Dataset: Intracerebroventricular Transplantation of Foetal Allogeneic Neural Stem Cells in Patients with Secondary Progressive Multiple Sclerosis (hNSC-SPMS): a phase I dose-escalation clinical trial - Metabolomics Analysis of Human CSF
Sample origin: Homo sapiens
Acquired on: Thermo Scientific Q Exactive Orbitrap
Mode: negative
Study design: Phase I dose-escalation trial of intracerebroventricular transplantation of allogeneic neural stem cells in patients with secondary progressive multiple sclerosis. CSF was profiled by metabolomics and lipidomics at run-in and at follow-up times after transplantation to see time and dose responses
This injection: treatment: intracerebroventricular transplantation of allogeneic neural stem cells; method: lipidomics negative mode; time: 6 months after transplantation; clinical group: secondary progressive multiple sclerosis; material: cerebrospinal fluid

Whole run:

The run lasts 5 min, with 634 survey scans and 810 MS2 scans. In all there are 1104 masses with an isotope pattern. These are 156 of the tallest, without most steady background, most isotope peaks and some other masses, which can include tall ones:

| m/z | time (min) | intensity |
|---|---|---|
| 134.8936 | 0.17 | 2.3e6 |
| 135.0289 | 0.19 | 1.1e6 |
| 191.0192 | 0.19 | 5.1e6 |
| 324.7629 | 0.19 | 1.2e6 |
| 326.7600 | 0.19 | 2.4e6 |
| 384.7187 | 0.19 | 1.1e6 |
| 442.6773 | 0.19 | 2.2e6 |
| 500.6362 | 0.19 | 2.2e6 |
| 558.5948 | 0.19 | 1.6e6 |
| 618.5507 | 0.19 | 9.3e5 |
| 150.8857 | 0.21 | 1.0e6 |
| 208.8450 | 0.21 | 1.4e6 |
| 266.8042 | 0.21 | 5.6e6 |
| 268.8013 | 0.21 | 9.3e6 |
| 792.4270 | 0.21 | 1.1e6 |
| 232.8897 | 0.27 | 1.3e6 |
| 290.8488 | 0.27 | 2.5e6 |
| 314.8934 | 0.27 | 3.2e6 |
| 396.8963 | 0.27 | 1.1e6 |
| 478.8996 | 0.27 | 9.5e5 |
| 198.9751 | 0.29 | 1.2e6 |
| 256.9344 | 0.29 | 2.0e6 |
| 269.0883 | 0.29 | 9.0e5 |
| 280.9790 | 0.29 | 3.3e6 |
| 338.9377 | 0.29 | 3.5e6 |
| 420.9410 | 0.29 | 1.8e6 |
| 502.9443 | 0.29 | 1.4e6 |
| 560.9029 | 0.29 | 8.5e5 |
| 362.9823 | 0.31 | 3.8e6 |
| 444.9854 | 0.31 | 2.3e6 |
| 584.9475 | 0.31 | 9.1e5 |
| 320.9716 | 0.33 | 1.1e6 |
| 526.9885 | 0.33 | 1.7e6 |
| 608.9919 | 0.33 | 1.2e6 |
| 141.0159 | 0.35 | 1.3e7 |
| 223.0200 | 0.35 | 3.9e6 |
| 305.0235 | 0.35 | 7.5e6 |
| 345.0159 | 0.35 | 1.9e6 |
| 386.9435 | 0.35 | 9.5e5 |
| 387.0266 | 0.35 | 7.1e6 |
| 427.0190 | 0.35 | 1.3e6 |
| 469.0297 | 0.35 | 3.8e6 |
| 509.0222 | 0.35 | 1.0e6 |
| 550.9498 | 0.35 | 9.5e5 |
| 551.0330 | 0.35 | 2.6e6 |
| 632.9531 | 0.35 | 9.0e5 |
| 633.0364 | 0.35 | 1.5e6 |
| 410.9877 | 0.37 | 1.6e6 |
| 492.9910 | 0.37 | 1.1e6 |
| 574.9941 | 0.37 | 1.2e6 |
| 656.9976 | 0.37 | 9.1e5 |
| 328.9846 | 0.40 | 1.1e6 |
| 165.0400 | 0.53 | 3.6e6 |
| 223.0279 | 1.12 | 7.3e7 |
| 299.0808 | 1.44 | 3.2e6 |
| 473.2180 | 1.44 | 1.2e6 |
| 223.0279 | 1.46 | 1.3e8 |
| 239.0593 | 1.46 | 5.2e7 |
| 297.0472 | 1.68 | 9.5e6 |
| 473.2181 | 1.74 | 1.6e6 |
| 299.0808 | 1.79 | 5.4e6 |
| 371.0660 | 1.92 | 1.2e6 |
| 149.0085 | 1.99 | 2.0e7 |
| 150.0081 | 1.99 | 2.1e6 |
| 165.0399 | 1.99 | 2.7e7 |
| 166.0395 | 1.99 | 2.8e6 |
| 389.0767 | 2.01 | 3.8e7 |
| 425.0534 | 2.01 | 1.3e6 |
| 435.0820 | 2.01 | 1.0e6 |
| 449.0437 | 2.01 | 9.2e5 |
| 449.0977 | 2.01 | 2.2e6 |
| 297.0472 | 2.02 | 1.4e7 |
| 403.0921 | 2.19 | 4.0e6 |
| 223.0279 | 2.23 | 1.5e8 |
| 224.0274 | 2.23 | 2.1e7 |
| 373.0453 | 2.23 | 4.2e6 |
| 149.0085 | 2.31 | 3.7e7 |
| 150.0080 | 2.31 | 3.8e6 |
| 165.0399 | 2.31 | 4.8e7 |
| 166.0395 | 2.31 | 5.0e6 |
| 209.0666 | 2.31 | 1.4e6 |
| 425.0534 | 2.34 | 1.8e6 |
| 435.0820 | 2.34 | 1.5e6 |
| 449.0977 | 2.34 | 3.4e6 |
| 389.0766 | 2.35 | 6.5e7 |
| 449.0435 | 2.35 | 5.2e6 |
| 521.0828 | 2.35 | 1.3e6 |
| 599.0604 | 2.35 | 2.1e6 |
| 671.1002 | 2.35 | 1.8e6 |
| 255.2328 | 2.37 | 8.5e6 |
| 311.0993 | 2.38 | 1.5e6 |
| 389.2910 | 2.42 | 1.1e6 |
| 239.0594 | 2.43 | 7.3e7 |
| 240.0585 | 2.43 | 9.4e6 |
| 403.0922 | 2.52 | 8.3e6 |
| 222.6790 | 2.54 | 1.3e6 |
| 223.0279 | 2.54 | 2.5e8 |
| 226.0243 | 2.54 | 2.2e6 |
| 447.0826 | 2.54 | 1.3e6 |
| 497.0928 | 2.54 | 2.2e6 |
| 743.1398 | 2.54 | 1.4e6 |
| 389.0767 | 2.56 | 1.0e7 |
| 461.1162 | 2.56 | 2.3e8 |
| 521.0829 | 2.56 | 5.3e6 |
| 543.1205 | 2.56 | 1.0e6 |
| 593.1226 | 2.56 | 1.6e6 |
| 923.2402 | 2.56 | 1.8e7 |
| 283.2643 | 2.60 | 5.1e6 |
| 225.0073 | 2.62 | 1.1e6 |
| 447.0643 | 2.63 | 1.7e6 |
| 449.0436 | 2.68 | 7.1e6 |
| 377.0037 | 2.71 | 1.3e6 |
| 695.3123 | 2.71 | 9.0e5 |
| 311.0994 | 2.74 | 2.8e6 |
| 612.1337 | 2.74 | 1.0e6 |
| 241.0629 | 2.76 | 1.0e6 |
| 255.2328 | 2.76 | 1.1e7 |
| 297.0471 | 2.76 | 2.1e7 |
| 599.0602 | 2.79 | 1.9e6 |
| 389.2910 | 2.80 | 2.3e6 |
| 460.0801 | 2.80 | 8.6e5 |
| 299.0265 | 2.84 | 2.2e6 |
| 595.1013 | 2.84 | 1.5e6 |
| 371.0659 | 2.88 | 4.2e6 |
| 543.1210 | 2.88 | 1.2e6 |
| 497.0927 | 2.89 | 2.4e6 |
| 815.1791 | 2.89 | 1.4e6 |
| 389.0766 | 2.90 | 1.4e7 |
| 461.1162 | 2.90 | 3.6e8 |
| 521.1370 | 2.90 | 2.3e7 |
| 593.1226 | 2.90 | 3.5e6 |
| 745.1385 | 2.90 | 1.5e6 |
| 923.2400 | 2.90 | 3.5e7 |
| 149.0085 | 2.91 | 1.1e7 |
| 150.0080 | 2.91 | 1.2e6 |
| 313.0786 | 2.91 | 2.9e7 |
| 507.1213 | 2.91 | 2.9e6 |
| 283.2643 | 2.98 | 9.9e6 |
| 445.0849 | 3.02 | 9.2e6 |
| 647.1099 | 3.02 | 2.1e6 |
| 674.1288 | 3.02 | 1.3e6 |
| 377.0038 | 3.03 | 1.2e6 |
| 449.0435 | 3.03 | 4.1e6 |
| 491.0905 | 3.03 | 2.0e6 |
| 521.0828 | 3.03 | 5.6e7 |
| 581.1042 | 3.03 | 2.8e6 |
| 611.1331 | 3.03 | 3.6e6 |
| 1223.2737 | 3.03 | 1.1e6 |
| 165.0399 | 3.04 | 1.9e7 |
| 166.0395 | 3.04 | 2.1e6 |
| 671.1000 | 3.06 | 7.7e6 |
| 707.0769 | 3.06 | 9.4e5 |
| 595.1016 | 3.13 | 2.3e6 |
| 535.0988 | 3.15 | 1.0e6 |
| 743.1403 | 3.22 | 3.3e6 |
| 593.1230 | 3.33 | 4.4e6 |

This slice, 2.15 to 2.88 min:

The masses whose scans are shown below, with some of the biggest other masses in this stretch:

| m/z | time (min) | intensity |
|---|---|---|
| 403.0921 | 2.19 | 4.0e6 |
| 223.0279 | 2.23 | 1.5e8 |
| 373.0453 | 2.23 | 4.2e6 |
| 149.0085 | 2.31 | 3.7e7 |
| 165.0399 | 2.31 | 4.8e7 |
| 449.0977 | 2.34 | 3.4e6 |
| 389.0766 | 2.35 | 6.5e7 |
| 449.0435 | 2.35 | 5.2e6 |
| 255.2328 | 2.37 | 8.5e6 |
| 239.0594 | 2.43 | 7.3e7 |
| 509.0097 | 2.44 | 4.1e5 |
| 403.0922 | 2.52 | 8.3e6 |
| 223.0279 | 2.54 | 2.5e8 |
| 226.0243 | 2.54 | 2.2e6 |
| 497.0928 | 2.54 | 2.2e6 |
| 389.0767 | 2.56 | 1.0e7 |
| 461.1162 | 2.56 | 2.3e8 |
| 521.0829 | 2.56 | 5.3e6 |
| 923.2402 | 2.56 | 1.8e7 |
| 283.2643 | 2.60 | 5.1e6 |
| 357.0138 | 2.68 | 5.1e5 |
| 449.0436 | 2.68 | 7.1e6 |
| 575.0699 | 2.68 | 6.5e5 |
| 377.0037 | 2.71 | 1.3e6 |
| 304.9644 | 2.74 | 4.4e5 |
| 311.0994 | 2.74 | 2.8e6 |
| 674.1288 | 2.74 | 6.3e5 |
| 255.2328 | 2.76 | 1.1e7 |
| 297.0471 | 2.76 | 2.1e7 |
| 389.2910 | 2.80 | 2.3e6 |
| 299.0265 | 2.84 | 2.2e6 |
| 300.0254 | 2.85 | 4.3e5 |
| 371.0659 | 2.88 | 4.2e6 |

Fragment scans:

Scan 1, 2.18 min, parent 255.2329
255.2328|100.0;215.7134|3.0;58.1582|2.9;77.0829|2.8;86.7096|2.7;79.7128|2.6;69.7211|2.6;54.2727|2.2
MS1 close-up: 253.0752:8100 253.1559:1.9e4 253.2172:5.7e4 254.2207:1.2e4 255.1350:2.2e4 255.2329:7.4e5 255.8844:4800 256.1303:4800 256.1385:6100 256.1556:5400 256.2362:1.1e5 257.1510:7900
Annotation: Best ion formula, uncertain: C16H31O2-. This scan alone may not settle the call.

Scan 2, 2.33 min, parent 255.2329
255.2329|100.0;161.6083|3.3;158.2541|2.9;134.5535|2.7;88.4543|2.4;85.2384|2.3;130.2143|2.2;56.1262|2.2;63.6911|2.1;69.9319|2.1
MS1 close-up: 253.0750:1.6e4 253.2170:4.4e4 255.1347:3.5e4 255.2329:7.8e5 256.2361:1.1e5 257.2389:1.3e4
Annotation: Best ion formula, uncertain: C16H31O2-. This scan alone may not settle the call.

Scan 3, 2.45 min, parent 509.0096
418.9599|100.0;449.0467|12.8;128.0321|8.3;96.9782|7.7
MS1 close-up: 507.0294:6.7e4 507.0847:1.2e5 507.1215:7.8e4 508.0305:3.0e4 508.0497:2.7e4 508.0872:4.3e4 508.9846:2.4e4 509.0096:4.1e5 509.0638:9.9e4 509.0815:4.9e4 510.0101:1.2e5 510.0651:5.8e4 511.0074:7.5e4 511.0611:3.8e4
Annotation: Reads as inorganic or metal-containing ion. (p = 0.65)

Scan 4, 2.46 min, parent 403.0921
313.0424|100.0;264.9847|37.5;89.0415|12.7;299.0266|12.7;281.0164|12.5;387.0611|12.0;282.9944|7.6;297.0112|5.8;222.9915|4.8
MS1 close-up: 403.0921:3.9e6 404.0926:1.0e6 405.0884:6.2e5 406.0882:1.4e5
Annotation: Tentative formulas, best first: C13H23O12S- 0.31. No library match.

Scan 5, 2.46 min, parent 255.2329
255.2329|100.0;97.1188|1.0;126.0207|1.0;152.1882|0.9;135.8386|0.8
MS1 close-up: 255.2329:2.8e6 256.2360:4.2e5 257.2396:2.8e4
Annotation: Best ion formula, uncertain: C16H31O2-.

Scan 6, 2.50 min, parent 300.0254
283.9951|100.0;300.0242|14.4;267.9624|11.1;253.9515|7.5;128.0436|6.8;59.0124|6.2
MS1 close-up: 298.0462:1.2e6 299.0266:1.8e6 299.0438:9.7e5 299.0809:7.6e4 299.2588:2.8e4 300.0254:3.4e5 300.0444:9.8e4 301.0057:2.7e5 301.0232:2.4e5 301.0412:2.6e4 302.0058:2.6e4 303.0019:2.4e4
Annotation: Best ion formula, uncertain: C16H11ClNOS-. This scan alone may not settle the call. (p = 0.88).
Structure candidates for C16H12ClNOS [M-H]-, most likely first:
  CC1=C(C(=O)c2ccccc2)Sc2cc(Cl)ccc2N1: 7%
  (7-chloro-1H-indol-3-yl)-(2-methylsulfanylphenyl)methanone, CSc1ccccc1C(=O)c1c[nH]c2c(Cl)cccc12: 4%
  (4-chloro-1H-indol-3-yl)-(2-methylsulfanylphenyl)methanone, CSc1ccccc1C(=O)c1c[nH]c2cccc(Cl)c12: 3%
  other: 86%

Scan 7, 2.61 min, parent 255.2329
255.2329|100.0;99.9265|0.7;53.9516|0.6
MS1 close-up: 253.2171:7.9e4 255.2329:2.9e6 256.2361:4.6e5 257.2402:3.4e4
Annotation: Best ion formula, uncertain: C16H31O2-. This scan alone may not settle the call.

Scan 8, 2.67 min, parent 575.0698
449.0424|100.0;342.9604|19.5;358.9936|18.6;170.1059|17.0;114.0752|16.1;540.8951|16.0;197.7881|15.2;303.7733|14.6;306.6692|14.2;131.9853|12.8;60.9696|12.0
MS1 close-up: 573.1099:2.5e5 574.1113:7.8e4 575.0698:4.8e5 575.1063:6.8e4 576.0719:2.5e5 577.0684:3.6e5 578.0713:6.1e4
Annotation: No confident formula. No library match.

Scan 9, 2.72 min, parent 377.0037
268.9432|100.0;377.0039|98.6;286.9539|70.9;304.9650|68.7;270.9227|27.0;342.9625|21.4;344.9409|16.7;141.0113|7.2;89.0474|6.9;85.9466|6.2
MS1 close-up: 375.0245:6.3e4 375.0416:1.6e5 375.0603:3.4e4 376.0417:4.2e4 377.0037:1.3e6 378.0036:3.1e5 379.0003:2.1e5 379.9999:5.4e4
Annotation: Reads as inorganic or metal-containing ion. (p = 0.80)

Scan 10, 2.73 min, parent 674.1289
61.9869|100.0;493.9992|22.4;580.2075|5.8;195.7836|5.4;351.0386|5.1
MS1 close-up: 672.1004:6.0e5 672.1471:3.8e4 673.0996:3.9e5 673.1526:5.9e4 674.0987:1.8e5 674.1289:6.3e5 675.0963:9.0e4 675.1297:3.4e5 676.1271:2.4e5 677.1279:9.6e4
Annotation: Reads as inorganic or metal-containing ion. (p = 0.65)

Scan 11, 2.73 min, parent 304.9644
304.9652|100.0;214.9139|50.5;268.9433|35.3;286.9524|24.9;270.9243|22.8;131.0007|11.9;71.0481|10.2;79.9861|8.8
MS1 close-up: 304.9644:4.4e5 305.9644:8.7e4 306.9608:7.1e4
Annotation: Reads as inorganic or metal-containing ion. (p = 0.80)

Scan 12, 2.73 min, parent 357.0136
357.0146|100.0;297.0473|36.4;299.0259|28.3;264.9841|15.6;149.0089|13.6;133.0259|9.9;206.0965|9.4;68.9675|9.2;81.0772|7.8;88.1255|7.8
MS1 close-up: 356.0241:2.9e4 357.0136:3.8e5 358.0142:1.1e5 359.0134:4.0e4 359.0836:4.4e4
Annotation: No confident formula. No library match.

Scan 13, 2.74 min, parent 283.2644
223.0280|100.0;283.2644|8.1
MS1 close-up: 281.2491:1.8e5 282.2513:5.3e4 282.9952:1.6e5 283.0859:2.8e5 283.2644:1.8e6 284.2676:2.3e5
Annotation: Best ion formula, uncertain: C18H35O2-. Much of the strong signal is not assigned to this ion.

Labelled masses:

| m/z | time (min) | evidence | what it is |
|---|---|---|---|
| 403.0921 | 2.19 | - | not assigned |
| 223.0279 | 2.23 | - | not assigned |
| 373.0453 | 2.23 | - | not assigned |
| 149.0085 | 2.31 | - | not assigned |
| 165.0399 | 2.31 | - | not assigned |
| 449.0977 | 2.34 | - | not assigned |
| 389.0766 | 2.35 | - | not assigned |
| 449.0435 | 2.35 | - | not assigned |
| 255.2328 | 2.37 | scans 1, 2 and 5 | tentatively C16H31O2- |
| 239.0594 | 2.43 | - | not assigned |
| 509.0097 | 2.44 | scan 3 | probably an inorganic or metal-containing ion |
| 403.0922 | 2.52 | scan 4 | not assigned |
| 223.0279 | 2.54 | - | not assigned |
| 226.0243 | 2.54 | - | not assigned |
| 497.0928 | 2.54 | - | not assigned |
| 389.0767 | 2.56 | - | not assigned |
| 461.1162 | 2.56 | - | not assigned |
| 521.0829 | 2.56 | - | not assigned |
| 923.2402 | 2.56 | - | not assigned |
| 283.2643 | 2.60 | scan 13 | tentatively C18H35O2- (the spectrum may be mixed) |
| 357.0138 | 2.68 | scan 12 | not assigned |
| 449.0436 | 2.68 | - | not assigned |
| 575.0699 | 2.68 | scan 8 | not assigned |
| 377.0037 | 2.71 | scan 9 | probably an inorganic or metal-containing ion |
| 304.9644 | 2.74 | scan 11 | probably an inorganic or metal-containing ion |
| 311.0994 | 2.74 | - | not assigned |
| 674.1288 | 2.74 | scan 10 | probably an inorganic or metal-containing ion |
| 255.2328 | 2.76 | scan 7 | tentatively C16H31O2- |
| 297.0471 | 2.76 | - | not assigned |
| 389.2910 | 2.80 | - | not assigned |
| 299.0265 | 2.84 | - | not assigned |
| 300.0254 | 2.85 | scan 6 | tentatively C16H11ClNOS- |
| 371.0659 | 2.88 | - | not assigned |